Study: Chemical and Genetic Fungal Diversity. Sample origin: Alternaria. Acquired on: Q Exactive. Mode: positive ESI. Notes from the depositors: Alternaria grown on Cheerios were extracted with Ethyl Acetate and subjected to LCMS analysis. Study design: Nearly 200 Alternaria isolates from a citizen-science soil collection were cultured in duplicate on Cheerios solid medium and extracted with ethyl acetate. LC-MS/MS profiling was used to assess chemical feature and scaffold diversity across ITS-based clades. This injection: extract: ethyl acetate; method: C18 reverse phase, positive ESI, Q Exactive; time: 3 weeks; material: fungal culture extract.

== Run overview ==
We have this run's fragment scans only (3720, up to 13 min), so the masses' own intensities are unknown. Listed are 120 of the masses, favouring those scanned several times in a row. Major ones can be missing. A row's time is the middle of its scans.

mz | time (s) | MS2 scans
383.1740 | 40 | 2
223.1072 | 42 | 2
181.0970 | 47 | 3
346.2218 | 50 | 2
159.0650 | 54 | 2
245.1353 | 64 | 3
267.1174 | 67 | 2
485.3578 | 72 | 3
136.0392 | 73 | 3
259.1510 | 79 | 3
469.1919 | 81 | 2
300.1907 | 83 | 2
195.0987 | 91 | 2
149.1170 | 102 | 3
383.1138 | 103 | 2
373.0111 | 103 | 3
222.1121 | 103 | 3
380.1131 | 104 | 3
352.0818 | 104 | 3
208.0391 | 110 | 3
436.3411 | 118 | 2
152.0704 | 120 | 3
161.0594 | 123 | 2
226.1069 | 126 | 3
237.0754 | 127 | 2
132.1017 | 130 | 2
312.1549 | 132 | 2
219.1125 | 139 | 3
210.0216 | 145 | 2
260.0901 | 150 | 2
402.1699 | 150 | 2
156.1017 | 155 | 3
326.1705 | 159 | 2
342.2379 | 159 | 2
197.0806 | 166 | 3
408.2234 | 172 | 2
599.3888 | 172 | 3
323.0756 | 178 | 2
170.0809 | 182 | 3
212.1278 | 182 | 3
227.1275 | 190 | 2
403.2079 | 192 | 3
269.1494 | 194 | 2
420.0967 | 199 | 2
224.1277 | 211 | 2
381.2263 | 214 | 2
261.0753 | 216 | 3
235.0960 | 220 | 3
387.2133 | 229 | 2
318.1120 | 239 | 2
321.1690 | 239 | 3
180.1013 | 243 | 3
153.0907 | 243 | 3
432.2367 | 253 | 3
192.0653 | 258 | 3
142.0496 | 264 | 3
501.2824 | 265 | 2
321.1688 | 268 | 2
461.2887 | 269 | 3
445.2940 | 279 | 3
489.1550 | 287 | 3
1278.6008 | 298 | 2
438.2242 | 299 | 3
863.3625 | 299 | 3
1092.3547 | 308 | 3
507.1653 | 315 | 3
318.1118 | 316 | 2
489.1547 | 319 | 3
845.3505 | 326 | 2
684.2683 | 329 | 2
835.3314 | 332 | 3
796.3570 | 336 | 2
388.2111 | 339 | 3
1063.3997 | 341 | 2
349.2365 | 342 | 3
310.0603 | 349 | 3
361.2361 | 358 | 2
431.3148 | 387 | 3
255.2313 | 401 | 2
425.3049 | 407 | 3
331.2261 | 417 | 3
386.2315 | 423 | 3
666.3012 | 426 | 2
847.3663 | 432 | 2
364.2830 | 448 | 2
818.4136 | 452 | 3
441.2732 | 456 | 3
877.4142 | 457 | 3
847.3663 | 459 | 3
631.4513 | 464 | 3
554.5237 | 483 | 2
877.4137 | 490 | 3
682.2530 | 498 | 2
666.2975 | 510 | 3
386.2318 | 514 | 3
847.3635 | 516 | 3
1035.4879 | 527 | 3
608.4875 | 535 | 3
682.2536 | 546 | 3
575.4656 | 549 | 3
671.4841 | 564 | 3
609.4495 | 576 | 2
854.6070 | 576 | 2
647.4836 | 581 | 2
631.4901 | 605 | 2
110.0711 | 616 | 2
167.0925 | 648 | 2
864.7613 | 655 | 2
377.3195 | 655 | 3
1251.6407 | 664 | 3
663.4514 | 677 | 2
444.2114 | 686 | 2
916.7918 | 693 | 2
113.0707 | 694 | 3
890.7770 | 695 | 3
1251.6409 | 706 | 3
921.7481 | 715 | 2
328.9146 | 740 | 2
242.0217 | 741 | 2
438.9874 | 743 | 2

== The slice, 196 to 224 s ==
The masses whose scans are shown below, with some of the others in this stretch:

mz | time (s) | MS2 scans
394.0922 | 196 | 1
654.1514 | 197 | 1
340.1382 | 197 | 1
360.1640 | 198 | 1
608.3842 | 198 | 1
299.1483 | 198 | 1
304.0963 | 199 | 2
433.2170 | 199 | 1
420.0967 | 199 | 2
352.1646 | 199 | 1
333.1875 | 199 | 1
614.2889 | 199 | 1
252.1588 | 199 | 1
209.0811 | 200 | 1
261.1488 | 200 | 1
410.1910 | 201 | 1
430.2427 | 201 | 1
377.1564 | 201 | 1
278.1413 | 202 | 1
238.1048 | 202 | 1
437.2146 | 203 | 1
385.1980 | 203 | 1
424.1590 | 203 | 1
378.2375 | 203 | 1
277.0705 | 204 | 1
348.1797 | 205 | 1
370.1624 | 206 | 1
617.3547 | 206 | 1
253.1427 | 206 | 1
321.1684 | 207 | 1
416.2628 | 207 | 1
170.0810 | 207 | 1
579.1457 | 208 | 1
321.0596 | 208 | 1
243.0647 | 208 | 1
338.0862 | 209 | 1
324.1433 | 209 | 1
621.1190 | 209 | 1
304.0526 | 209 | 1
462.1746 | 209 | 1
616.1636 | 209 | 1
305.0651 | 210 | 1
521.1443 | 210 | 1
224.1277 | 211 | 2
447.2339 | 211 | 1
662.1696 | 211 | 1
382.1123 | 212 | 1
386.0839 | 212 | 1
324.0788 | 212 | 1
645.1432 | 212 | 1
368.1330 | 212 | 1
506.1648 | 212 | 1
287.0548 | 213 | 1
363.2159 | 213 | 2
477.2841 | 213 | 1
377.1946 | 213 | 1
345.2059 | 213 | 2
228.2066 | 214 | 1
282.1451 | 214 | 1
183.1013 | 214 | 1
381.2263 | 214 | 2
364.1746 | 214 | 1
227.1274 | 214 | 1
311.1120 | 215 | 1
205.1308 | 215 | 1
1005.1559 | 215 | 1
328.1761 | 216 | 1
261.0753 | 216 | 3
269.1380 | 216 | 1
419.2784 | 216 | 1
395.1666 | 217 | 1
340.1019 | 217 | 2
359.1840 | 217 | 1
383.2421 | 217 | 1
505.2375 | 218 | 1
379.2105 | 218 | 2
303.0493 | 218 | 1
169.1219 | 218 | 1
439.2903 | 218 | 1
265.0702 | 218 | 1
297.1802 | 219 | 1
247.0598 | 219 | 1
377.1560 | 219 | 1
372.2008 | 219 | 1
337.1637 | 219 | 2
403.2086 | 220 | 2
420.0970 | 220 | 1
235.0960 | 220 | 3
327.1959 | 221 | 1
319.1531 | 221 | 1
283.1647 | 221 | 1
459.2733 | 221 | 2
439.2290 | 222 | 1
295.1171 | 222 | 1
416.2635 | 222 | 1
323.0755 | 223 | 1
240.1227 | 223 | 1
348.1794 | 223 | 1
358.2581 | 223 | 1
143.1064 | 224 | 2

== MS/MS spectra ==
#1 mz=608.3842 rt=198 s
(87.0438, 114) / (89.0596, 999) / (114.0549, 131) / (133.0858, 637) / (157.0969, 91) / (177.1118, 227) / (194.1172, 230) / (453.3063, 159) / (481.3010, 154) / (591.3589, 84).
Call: The ion is C26H58NO14+. Estimated probability 0.99.
Peak assignments: 591.3589: C26H55O14+ loss of NH3; 481.3010: C23H45O10+; 194.1172: C11H16NO2+; 177.1118: C8H17O4+; 133.0858: C6H13O3+; 89.0596: C4H9O2+; 87.0438: C4H7O2+

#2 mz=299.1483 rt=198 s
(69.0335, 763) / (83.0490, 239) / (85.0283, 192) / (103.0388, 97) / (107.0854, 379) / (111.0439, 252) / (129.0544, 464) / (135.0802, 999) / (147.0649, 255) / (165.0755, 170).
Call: C15H23O6+; most likely C15H22O6 as [M+H]+. No structure assigned. Estimated probability 0.98.
Peak assignments: 165.0755: C6H13O5+ loss of C9H10O; 147.0649: C6H11O4+ loss of C9H12O2; 135.0802: C9H11O+ loss of C6H12O5; 129.0544: C6H9O3+ loss of C9H14O3; 111.0439: C6H7O2+ loss of C9H16O4; 107.0854: C8H11+ loss of C7H12O6; 103.0388: C4H7O3+ loss of C11H16O3; 85.0283: C4H5O2+; 83.0490: C5H7O+; 69.0335: C4H5O+
Candidates for C15H22O6 [M+H]+, with the chance of each: 0.14 Cc1ccc(C2OCC(O)C(C(O)C(O)CO)O2)cc1C; 0.11 Cc1ccc(C2OC(CO)C(O)C(C(O)CO)O2)cc1C; 0.05 Cc1ccc(C2OCC(O)C(C(O)C(O)CO)O2)c(C)c1; 0.70 something else

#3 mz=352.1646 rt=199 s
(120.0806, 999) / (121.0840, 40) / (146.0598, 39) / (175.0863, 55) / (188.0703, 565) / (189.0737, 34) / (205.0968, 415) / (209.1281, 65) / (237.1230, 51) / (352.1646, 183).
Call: Putatively H-phe-trp-oh (C20H21N3O3, [M+H]+): NC(Cc1ccccc1)C(=O)NC(Cc1c[nH]c2ccccc12)C(=O)O.
Peak assignments: 352.1646: C20H22N3O3+ precursor; 205.0968: C11H13N2O2+ (*NC(Cc1c[nH]c2ccccc12)C(=O)O); 188.0703: C11H10NO2+ (*C(Cc1c[nH]c2ccccc12)C(=O)O); 175.0863: C10H11N2O+ loss of C10H11NO2; 146.0598: C9H8NO+; 120.0806: C8H10N+ phenylalanine immonium

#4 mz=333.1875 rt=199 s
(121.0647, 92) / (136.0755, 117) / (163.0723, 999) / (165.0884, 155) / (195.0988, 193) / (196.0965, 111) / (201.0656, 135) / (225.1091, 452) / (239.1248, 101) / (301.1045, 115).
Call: C12H25N6O5+; most likely C12H24N6O5 as [M+H]+. No structure assigned. Estimated probability 0.91.
Peak assignments: 239.1248: C9H15N6O2+; 165.0884: C6H9N6+; 163.0723: C6H7N6+; 136.0755: C8H10NO+ loss of C4H15N5O4; 121.0647: C8H9O+
Candidates for C12H24N6O5 [M+H]+, with the chance of each: 0.47 COCN(COC)c1nc(NCO)nc(N(COC)COC)n1; 0.30 COCNc1nc(N(CO)COC)nc(N(COC)COC)n1; 0.23 something else

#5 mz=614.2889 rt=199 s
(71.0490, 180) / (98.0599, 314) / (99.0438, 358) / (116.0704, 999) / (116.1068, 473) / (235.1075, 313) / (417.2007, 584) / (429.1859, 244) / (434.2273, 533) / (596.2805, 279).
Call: Losses from the precursor: C6H12O6 to 434.2273. Fragments with one fitting formula: 116.1068 C6H14NO+, 116.0704 C5H10NO2+, 99.0438 C5H7O2+, 98.0599 C5H8NO+, 71.0490 C4H7O+. Tentative formulas, best first: C28H44N3O12+ 0.44.

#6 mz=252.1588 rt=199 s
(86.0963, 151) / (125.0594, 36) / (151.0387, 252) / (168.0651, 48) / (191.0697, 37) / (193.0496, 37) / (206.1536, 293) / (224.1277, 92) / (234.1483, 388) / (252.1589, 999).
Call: Best ion formula, uncertain: C14H22NO3+. Estimated probability 0.81.
Peak assignments: 252.1589: C14H22NO3+ precursor; 234.1483: C14H20NO2+ loss of H2O; 224.1277: C12H18NO3+ loss of C2H4; 206.1536: C13H20NO+ loss of CH2O2; 168.0651: C8H10NO3+ loss of C6H12; 151.0387: C8H7O3+ loss of C6H15N; 125.0594: C7H9O2+ loss of C7H13NO; 86.0963: C5H12N+ loss of C9H10O3

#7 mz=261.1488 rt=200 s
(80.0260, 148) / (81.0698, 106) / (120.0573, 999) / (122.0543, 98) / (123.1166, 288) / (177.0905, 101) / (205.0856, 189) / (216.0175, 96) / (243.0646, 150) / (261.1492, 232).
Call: Best ion formula, uncertain: C16H21O3+. This scan alone may not settle the call. Estimated probability 0.74.
Peak assignments: 261.1492: C16H21O3+ precursor; 205.0856: C12H13O3+ loss of C4H8; 177.0905: C11H13O2+ loss of C5H8O; 123.1166: C9H15+ loss of C7H6O3; 120.0573: C8H8O+•; 81.0698: C6H9+ loss of C10H12O3; 80.0260: C5H4O+•

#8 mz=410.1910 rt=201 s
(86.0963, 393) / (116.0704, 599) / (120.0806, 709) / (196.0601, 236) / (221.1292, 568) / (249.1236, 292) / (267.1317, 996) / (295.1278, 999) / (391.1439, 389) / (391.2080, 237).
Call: Best ion formula, uncertain: C19H28N3O7+. Estimated probability 0.63.
Peak assignments: 295.1278: C14H19N2O5+ loss of C5H9NO2; 249.1236: C13H17N2O3+ loss of C6H11NO4; 196.0601: C9H10NO4+; 120.0806: C8H10N+; 116.0704: C5H10NO2+; 86.0963: C5H12N+

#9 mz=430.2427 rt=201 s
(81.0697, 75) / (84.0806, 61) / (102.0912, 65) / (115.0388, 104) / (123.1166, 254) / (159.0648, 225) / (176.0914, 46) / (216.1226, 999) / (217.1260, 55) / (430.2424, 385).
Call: [M+H]+ of C21H35NO8, probably COC(=O)CCC(=O)OCCN1C(C)(C)CC(OC(=O)CCC(=O)OC)CC1(C)C. Estimated probability 0.78.
Peak assignments: 430.2424: C21H36NO8+ precursor; 216.1226: C10H18NO4+; 176.0914: C7H14NO4+; 159.0648: C7H11O4+ (*CCOC(=O)CCC(=O)OC); 123.1166: C9H15+; 115.0388: C5H7O3+ (*C(=O)CCC(=O)OC); 102.0912: C5H12NO+; 84.0806: C5H10N+ tetrahydropyridinium (piperidine type); 81.0697: C6H9+
Candidates for C21H35NO8 [M+H]+, with the chance of each: 0.78 COC(=O)CCC(=O)OCCN1C(C)(C)CC(OC(=O)CCC(=O)OC)CC1(C)C; 0.22 something else

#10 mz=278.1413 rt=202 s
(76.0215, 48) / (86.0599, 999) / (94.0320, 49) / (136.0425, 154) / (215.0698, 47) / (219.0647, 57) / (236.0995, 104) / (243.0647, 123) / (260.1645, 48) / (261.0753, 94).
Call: Fragments with one fitting formula: 86.0599 C4H8NO+. Tentative formulas, best first: C12H24NO4S+ 0.32.

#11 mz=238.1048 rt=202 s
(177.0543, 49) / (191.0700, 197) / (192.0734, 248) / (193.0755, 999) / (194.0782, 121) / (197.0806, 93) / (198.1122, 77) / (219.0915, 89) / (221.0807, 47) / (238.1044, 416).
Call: Best ion formula, uncertain: C10H17NNaO4+. This ion alone may not settle the call.

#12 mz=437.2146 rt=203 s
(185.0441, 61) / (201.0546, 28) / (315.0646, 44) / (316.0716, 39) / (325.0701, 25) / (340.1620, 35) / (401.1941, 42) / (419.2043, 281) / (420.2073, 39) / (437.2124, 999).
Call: C21H34NaO8+; most likely C21H34O8 as [M+Na]+. No structure assigned. Estimated probability 0.89.
Peak assignments: 437.2124: C21H34NaO8+ precursor; 419.2043: C21H32NaO7+ loss of H2O; 201.0546: C12H9O3+; 185.0441: C8H9O5+

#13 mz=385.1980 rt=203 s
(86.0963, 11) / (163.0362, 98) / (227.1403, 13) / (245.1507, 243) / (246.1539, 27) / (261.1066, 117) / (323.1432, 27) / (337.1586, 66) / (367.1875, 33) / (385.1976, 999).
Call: Best ion formula, uncertain: C21H30NaO5+. Estimated probability 0.62.
Peak assignments: 385.1976: C21H30NaO5+ precursor; 367.1875: C21H28NaO4+ loss of H2O; 245.1507: C14H22NaO2+ loss of C7H8O3; 227.1403: C14H20NaO+ loss of C7H10O4; 163.0362: C7H8NaO3+

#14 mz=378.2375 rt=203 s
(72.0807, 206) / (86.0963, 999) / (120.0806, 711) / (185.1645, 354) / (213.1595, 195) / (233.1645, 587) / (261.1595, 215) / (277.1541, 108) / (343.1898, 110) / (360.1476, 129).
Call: C20H32N3O4+; most likely C20H31N3O4 as [M+H]+. No structure assigned. Estimated probability 0.95.
Peak assignments: 277.1541: C15H21N2O3+ loss of C5H11NO; 261.1595: C15H21N2O2+ loss of C5H11NO2; 233.1645: C14H21N2O+ loss of C6H11NO3; 213.1595: C11H21N2O2+ loss of C9H11NO2; 185.1645: C10H21N2O+ loss of C10H11NO3; 120.0806: C8H10N+; 86.0963: C5H12N+; 72.0807: C4H10N+
Candidates for C20H31N3O4 [M+H]+, with the chance of each: 0.23 Ile-Phe-Val, CCC(C)C(N)C(=O)NC(Cc1ccccc1)C(=O)NC(C(=O)O)C(C)C; 0.05 Leu-Phe-Val, CC(C)CC(N)C(=O)NC(Cc1ccccc1)C(=O)NC(C(=O)O)C(C)C; 0.04 Leu-Val-Phe, CC(C)CC(N)C(=O)NC(C(=O)NC(Cc1ccccc1)C(=O)O)C(C)C; 0.68 something else

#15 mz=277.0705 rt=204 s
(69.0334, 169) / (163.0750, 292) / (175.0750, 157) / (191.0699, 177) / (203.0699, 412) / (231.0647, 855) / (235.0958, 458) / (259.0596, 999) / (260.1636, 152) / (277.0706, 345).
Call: C14H13O6+; most likely C14H12O6 as [M+H]+. No structure assigned. Estimated probability 0.84.
Peak assignments: 277.0706: C14H13O6+ precursor; 259.0596: C14H11O5+ loss of H2O; 231.0647: C13H11O4+ loss of CH2O2; 203.0699: C12H11O3+ loss of C2H2O3; 191.0699: C11H11O3+ loss of C3H2O3; 175.0750: C11H11O2+ loss of C3H2O4; 163.0750: C10H11O2+ loss of C4H2O4; 69.0334: C4H5O+

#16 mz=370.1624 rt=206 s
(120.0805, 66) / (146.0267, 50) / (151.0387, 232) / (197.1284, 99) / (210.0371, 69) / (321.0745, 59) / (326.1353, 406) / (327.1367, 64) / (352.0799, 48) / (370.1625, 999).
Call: Best ion formula, uncertain: C19H25NNaO5+. This ion alone may not settle the call. Estimated probability 0.69.
Peak assignments: 370.1625: C19H25NNaO5+ precursor; 326.1353: C17H21NNaO4+ loss of C2H4O; 210.0371: C7H9NNaO5+ loss of C12H16; 151.0387: C8H7O3+; 120.0805: C8H10N+

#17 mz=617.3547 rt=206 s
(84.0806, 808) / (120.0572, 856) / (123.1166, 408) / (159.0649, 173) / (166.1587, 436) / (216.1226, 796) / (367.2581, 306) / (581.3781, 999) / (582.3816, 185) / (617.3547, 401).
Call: Losses from the precursor: HCl to 581.3781. Fragments with one fitting formula: 166.1587 C11H20N+, 159.0649 C7H11O4+, 123.1166 C9H15+, 84.0806 C5H10N+.

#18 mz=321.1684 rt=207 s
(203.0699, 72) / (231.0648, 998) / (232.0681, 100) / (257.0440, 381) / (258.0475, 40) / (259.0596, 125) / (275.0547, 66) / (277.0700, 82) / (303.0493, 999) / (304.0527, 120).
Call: The ion is C18H25O5+. This scan alone may not settle the call. Some main peaks are unassigned, so the spectrum may be mixed.

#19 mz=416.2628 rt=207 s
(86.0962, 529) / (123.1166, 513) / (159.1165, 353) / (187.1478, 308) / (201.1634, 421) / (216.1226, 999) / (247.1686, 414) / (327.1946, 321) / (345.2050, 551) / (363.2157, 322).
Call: Best ion formula, uncertain: C21H38NO7+. Estimated probability 0.78.
Peak assignments: 363.2157: C21H31O5+ loss of 2 H2O + NH3; 345.2050: C21H29O4+; 327.1946: C21H27O3+; 216.1226: C10H18NO4+; 201.1634: C15H21+; 187.1478: C14H19+; 159.1165: C12H15+; 123.1166: C9H15+

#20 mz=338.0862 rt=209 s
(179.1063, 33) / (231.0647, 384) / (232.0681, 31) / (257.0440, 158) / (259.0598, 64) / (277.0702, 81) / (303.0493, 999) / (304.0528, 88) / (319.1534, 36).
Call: Tentatively alternarian acid, COc1cc(O)c(C(=O)O)c(-c2c(C)cc(C(=O)O)oc2=O)c1 or a related isomer (C15H12O8, [M+NH4]+). Estimated probability 0.62.
Peak assignments: 303.0493: C15H11O7+ loss of H2O + NH3; 277.0702: C14H13O6+ loss of CH3NO2; 259.0598: C14H11O5+ loss of CH5NO3; 257.0440: C14H9O5+; 231.0647: C13H11O4+ loss of C2H5NO4
Candidates for C15H12O8 [M+NH4]+, with the chance of each: 0.41 alternarian acid, COc1cc(O)c(C(=O)O)c(-c2c(C)cc(C(=O)O)oc2=O)c1; 0.06 COc1cc(O)cc(-c2c(C)cc(C(=O)O)oc2=O)c1C(=O)O; 0.05 COc1cc(O)c2c(=O)oc(C(=O)O)c(C(C)=CC(=O)O)c2c1; 0.03 COc1cc(O)c(C(=O)O)c(-c2c(C)cc(=O)oc2C(=O)O)c1; 0.45 something else

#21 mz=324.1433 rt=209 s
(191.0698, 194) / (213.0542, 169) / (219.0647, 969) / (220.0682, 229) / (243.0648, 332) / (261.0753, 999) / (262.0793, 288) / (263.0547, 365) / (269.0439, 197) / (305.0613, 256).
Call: Best ion formula, uncertain: C16H22NO6+. Estimated probability 0.68.
Peak assignments: 261.0753: C14H13O5+; 243.0648: C14H11O4+; 219.0647: C12H11O4+ loss of C4H11NO2; 213.0542: C13H9O3+; 191.0698: C11H11O3+ loss of C5H11NO3

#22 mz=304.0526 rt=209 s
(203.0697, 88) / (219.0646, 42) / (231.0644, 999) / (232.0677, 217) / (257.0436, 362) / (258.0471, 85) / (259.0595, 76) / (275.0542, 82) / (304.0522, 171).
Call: Best ion formula, uncertain: C15H11O7+. What was isolated is the M+1 isotope of that ion. Estimated probability 0.70.

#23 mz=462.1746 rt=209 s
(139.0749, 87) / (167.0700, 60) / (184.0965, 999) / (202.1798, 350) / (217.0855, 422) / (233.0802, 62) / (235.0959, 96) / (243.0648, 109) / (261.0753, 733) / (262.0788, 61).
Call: C23H28NO9+; most likely C23H27NO9 as [M+H]+. No structure assigned. Estimated probability 0.81.
Peak assignments: 261.0753: C14H13O5+; 243.0648: C14H11O4+; 235.0959: C13H15O4+; 233.0802: C13H13O4+; 217.0855: C13H13O3+; 184.0965: C9H14NO3+; 167.0700: C9H11O3+; 139.0749: C8H11O2+

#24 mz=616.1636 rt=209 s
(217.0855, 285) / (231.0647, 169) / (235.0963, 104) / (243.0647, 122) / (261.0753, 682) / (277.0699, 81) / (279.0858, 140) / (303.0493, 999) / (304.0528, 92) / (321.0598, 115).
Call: Best ion formula, uncertain: C29H30NO14+. This scan alone may not settle the call. Estimated probability 0.80.
Peak assignments: 321.0598: C15H13O8+; 303.0493: C15H11O7+; 279.0858: C14H15O6+; 277.0699: C14H13O6+; 261.0753: C14H13O5+; 243.0647: C14H11O4+; 235.0963: C13H15O4+; 231.0647: C13H11O4+; 217.0855: C13H13O3+

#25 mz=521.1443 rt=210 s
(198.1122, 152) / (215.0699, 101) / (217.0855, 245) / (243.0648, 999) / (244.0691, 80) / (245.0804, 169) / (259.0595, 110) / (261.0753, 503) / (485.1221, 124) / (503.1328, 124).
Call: Best ion formula, uncertain: C28H25O10+. Estimated probability 0.81.
Peak assignments: 503.1328: C28H23O9+ loss of H2O; 485.1221: C28H21O8+ loss of 2 H2O; 261.0753: C14H13O5+; 259.0595: C14H11O5+; 245.0804: C14H13O4+; 243.0648: C14H11O4+; 217.0855: C13H13O3+; 215.0699: C13H11O3+

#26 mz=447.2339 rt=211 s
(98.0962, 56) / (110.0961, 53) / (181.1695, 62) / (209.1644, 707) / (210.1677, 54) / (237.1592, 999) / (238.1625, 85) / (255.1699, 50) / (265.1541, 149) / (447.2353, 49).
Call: Fragments with one fitting formula: 110.0961 C7H12N+, 98.0962 C6H12N+.

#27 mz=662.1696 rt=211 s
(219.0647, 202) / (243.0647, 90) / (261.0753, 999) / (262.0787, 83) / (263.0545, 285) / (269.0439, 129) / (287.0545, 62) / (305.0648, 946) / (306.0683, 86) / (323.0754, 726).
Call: Best ion formula, uncertain: C30H32NO16+. This ion alone may not settle the call. Estimated probability 0.53.
Peak assignments: 323.0754: C15H15O8+; 305.0648: C15H13O7+; 287.0545: C15H11O6+; 269.0439: C15H9O5+; 263.0545: C13H11O6+; 261.0753: C14H13O5+; 243.0647: C14H11O4+; 219.0647: C12H11O4+

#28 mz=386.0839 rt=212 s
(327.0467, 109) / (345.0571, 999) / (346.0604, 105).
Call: Best ion formula, uncertain: C17H17NNaO8+. This ion alone may not settle the call. Estimated probability 0.76.
Peak assignments: 345.0571: C15H14NaO8+ loss of C2H3N; 327.0467: C15H12NaO7+ loss of C2H5NO

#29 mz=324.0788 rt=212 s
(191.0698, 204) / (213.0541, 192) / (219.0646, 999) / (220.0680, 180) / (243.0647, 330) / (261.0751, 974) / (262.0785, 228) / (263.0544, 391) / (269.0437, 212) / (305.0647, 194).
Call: Likely calcium adduct ion: CaC10H22NO6S+. Estimated probability 0.68.

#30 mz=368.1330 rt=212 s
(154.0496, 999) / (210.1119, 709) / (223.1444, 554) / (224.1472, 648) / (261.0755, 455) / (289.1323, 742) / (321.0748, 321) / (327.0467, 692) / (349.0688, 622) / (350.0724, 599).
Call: Best ion formula, uncertain: C17H22NO8+.

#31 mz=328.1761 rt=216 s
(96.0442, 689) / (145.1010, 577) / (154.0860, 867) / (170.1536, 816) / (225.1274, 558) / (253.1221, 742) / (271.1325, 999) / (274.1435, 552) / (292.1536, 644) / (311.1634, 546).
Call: Best ion formula, uncertain: C16H26NO6+. This scan alone may not settle the call. Estimated probability 0.73.
Peak assignments: 292.1536: C16H22NO4+ loss of 2 H2O; 274.1435: C16H20NO3+ loss of 3 H2O; 170.1536: C10H20NO+ loss of C6H6O5; 154.0860: C8H12NO2+ loss of C8H14O4; 145.1010: C11H13+ loss of C5H13NO6

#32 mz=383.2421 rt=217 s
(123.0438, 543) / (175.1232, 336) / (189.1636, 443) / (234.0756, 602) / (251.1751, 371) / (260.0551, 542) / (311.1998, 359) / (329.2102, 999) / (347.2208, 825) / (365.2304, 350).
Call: C21H35O6+; most likely C21H34O6 as [M+H]+. No structure assigned. Estimated probability 0.98. Class: Prenol lipids.
Peak assignments: 365.2304: C21H33O5+ loss of H2O; 347.2208: C21H31O4+ loss of 2 H2O; 329.2102: C21H29O3+ loss of 3 H2O; 311.1998: C21H27O2+; 189.1636: C14H21+ loss of C7H14O6; 123.0438: C7H7O2+

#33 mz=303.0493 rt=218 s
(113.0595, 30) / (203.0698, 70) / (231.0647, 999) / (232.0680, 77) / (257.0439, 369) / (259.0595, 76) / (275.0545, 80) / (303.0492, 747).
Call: The ion is C15H11O7+. Estimated probability 1.00.
Peak assignments: 303.0492: C15H11O7+ precursor; 275.0545: C14H11O6+ loss of CO; 259.0595: C14H11O5+ loss of CO2; 257.0439: C14H9O5+ loss of CH2O2; 231.0647: C13H11O4+ loss of C2O3; 203.0698: C12H11O3+ loss of C3O4

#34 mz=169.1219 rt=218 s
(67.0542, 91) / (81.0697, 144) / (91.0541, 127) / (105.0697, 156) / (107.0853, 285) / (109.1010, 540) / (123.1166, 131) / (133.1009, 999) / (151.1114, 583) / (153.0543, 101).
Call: The ion is C10H17O2+. Estimated probability 1.00.
Peak assignments: 151.1114: C10H15O+ loss of H2O; 133.1009: C10H13+ loss of 2 H2O; 123.1166: C9H15+ loss of CH2O2; 109.1010: C8H13+ loss of C2H4O2; 107.0853: C8H11+ loss of C2H6O2; 105.0697: C8H9+; 91.0541: C7H7+; 81.0697: C6H9+ loss of C4H8O2; 67.0542: C5H7+ loss of C5H10O2

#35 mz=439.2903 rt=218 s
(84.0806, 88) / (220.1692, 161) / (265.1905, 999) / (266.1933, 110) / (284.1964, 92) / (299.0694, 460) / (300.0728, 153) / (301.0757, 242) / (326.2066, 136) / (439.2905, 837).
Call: Best ion formula, uncertain: C22H39N4O5+. Estimated probability 0.58.
Peak assignments: 439.2905: C22H39N4O5+ precursor; 326.2066: C16H28N3O4+ loss of C6H11NO; 284.1964: C14H26N3O3+ loss of C8H13NO2; 265.1905: C15H25N2O2+ loss of C7H14N2O3; 220.1692: C14H22NO+; 84.0806: C5H10N+

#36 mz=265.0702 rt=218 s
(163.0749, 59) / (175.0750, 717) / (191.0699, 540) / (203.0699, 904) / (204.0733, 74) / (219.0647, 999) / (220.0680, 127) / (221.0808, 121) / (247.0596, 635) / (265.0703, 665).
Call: C13H13O6+; most likely C13H12O6 as [M+H]+. No structure assigned. Estimated probability 0.95.
Peak assignments: 265.0703: C13H13O6+ precursor; 247.0596: C13H11O5+ loss of H2O; 221.0808: C12H13O4+ loss of CO2; 219.0647: C12H11O4+ loss of CH2O2; 203.0699: C12H11O3+ loss of CH2O3; 191.0699: C11H11O3+ loss of C2H2O3; 175.0750: C11H11O2+ loss of C2H2O4; 163.0749: C10H11O2+ loss of C3H2O4
Candidates for C13H12O6 [M+H]+, with the chance of each: 0.26 COc1cc(O)c2c(c1)C1OC(=O)CC1(C)OC2=O; 0.74 something else

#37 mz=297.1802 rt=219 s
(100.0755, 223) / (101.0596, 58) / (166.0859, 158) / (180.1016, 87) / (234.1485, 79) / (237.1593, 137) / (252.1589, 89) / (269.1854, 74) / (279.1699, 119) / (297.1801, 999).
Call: Best ion formula, uncertain: C15H25N2O4+. This ion alone may not settle the call. Estimated probability 0.66.
Peak assignments: 297.1801: C15H25N2O4+ precursor; 279.1699: C15H23N2O3+ loss of H2O; 269.1854: C14H25N2O3+ loss of CO; 252.1589: C14H22NO3+ loss of CH3NO; 237.1593: C13H21N2O2+ loss of C2H4O2; 234.1485: C14H20NO2+ loss of CH5NO2; 180.1016: C10H14NO2+ loss of C5H11NO2; 166.0859: C9H12NO2+ loss of C6H13NO2; 101.0596: C5H9O2+ loss of C10H16N2O2; 100.0755: C5H10NO+ loss of C10H15NO3

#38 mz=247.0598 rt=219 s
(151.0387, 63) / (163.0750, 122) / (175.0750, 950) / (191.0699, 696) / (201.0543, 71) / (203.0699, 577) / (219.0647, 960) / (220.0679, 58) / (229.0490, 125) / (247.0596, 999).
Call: Appears at about the same time as scan 36, and together they fit one molecule, C13H12O6, as [M+H]+ there and [M+H-H2O]+ here. So this ion is probably C13H11O5+.
Peak assignments: 247.0596: C13H11O5+ precursor; 229.0490: C13H9O4+ loss of H2O; 219.0647: C12H11O4+ loss of CO; 203.0699: C12H11O3+ loss of CO2; 201.0543: C12H9O3+ loss of CH2O2; 191.0699: C11H11O3+ loss of C2O2; 175.0750: C11H11O2+ loss of C2O3; 163.0750: C10H11O2+ loss of C3O3; 151.0387: C8H7O3+ loss of C5H4O2

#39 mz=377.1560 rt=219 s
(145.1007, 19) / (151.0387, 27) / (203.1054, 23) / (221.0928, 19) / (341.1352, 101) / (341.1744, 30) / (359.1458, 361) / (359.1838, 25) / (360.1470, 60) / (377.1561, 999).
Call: C18H26NaO7+; most likely C18H26O7 as [M+Na]+. No structure assigned. Estimated probability 0.95.
Peak assignments: 377.1561: C18H26NaO7+ precursor; 359.1458: C18H24NaO6+ loss of H2O; 203.1054: C13H15O2+ loss of C5H11NaO5; 151.0387: C8H7O3+; 145.1007: C11H13+

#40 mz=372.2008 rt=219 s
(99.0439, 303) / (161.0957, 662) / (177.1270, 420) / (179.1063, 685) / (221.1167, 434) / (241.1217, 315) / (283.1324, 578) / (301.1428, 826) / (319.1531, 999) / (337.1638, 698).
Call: Appears at about the same time as scan 39, and together they fit one molecule, C18H26O7, as [M+Na]+ there and [M+NH4]+ here. So this ion is probably C18H30NO7+.
Peak assignments: 337.1638: C18H25O6+ loss of H2O + NH3; 319.1531: C18H23O5+ loss of 2 H2O + NH3; 301.1428: C18H21O4+; 283.1324: C18H19O3+; 241.1217: C16H17O2+; 221.1167: C13H17O3+ loss of C5H13NO4; 179.1063: C11H15O2+ loss of C7H15NO5; 177.1270: C12H17O+ loss of C6H13NO6; 161.0957: C11H13O+; 99.0439: C5H7O2+

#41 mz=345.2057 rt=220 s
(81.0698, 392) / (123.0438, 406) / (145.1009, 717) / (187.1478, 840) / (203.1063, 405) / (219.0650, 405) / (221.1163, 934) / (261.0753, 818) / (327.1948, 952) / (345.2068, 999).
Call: The ion is C21H29O4+. Estimated probability 1.00.
Peak assignments: 345.2068: C21H29O4+ precursor; 327.1948: C21H27O3+ loss of H2O; 221.1163: C13H17O3+ loss of C8H12O; 219.0650: C12H11O4+ loss of C9H18; 203.1063: C13H15O2+ loss of C8H14O2; 187.1478: C14H19+ loss of C7H10O4; 145.1009: C11H13+; 123.0438: C7H7O2+; 81.0698: C6H9+

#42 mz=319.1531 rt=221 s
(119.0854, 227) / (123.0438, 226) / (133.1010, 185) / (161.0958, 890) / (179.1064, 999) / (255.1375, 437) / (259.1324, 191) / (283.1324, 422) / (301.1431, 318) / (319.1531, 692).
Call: The ion is C18H23O5+. Estimated probability 0.99.
Peak assignments: 319.1531: C18H23O5+ precursor; 301.1431: C18H21O4+ loss of H2O; 283.1324: C18H19O3+ loss of 2 H2O; 259.1324: C16H19O3+ loss of C2H4O2; 255.1375: C17H19O2+ loss of CH2O2 + H2O; 179.1064: C11H15O2+ loss of C7H8O3; 161.0958: C11H13O+ loss of C7H10O4; 133.1010: C10H13+ loss of C8H10O5; 123.0438: C7H7O2+ loss of C11H16O3; 119.0854: C9H11+

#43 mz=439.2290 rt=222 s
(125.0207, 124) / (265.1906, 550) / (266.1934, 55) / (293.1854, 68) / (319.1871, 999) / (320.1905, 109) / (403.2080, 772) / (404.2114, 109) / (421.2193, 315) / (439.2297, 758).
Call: C21H36NaO8+; most likely C21H36O8 as [M+Na]+. No structure assigned. Estimated probability 0.91.
Peak assignments: 439.2297: C21H36NaO8+ precursor; 421.2193: C21H34NaO7+ loss of H2O; 319.1871: C17H28NaO4+ loss of C4H8O4; 125.0207: C4H6NaO3+
Candidates for C21H36O8 [M+Na]+, with the chance of each: 0.12 CC1CC2(CO2)C(O)C(C)C(O)C(C)C(=O)OC(C(C)O)C(C)C(O)C(C)C1=O; 0.04 CCC1OC(=O)C(C)C(O)C(C)C(=O)C(C)(O)CC(C)C(=O)C(C)C(O)C1(C)O (in silico); 0.84 something else

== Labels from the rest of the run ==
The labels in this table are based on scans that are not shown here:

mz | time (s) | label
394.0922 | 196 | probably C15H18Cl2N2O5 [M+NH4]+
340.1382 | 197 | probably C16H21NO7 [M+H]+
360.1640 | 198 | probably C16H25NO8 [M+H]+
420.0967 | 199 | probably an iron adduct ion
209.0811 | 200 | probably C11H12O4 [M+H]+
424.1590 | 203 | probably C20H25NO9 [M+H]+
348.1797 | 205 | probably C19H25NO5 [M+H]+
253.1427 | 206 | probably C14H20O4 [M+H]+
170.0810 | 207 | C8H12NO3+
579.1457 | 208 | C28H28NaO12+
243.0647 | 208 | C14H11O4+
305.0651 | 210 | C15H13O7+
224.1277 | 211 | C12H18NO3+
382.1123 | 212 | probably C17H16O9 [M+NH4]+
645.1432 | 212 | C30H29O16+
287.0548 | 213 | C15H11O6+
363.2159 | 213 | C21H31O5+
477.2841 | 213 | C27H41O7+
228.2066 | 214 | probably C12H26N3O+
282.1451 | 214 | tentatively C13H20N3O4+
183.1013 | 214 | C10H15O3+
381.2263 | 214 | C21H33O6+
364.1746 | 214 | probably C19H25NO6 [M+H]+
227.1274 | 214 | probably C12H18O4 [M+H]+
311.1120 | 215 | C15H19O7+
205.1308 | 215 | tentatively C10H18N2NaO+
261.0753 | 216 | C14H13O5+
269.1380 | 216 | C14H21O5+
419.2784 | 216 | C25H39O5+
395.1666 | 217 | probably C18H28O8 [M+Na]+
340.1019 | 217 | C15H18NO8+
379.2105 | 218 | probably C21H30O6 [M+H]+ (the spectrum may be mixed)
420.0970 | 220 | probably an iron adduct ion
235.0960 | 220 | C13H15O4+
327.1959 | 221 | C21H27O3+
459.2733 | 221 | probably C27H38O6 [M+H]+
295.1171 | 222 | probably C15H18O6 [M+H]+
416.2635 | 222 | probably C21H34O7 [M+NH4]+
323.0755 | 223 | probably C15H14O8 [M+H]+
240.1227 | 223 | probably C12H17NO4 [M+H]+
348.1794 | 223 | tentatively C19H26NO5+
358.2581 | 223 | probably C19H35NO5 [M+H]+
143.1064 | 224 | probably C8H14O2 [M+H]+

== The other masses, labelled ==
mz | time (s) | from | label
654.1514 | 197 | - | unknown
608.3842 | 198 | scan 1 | C26H58NO14+
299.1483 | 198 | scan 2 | probably C15H22O6 [M+H]+
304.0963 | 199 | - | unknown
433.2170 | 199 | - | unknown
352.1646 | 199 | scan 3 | putatively H-phe-trp-oh, C20H21N3O3 [M+H]+
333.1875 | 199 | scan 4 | probably C12H24N6O5 [M+H]+
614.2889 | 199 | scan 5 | unknown
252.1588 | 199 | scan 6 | tentatively C14H22NO3+
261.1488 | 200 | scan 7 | tentatively C16H21O3+
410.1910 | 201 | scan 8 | tentatively C19H28N3O7+
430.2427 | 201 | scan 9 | likely COC(=O)CCC(=O)OCCN1C(C)(C)CC(OC(=O)CCC(=O)OC)CC1(C)C, C21H35NO8 [M+H]+, usually a lab contaminant
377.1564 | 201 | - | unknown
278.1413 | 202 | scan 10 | unknown
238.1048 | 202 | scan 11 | tentatively C10H17NNaO4+
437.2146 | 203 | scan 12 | probably C21H34O8 [M+Na]+
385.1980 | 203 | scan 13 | tentatively C21H30NaO5+
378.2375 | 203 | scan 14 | probably C20H31N3O4 [M+H]+
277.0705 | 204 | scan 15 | probably C14H12O6 [M+H]+
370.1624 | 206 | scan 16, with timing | probably [M+Na]+ of the molecule that gives 348.1797 (C19H25NO5)
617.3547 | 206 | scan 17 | unknown
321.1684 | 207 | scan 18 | probably C18H25O5+ (the spectrum may be mixed)
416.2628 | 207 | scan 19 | tentatively C21H38NO7+
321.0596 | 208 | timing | probably [M+H]+ of the molecule that gives 338.0862 (tentatively alternarian acid or an isomer)
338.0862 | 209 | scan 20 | tentatively alternarian acid or an isomer, C15H12O8 [M+NH4]+
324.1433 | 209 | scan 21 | tentatively C16H22NO6+
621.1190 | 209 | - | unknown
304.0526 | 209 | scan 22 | perhaps an isotope peak of C15H11O7+
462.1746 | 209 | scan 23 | probably C23H27NO9 [M+H]+
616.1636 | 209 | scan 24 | tentatively C29H30NO14+
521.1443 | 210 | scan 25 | tentatively C28H25O10+
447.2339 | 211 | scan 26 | unknown
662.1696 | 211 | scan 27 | tentatively C30H32NO16+
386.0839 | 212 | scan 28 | tentatively C17H17NNaO8+
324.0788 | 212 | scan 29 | probably a calcium adduct ion
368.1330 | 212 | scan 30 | tentatively C17H22NO8+
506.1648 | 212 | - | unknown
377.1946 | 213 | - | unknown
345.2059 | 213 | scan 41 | C21H29O4+
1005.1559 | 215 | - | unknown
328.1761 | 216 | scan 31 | tentatively C16H26NO6+
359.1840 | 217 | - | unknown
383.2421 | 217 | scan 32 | probably C21H34O6 [M+H]+
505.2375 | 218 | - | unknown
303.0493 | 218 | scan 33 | C15H11O7+
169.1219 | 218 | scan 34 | C10H17O2+
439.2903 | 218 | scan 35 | tentatively C22H39N4O5+
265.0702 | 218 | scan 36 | probably C13H12O6 [M+H]+
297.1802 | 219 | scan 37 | tentatively C15H25N2O4+
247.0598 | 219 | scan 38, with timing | probably [M+H-H2O]+ of the molecule that gives 265.0702 (C13H12O6)
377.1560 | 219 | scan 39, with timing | probably [M+Na]+ of the molecule that gives 372.2008 (C18H26O7)
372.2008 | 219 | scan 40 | probably C18H26O7 [M+NH4]+
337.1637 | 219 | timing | probably [M+H-H2O]+ of the molecule that gives 372.2008 (C18H26O7)
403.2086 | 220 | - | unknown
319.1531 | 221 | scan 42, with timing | probably [M+H-2H2O]+ of the molecule that gives 372.2008 (C18H26O7)
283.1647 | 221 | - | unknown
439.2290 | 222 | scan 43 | probably C21H36O8 [M+Na]+

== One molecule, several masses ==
- At 205 s, 2 masses probably come from one molecule, C19H25NO5: 348.1797 [M+H]+ and 370.1624 [M+Na]+.
- At 209 s, 2 masses probably come from one molecule, tentatively alternarian acid or an isomer (C15H12O8): 338.0862 [M+NH4]+ and 321.0596 [M+H]+.
- At 218 s, 2 masses probably come from one molecule, C13H12O6: 265.0702 [M+H]+ and 247.0598 [M+H-H2O]+.
- At 219 s, 4 masses probably come from one molecule, C18H26O7: 372.2008 [M+NH4]+, 377.1560 [M+Na]+, 337.1637 [M+H-H2O]+ and 319.1531 [M+H-2H2O]+.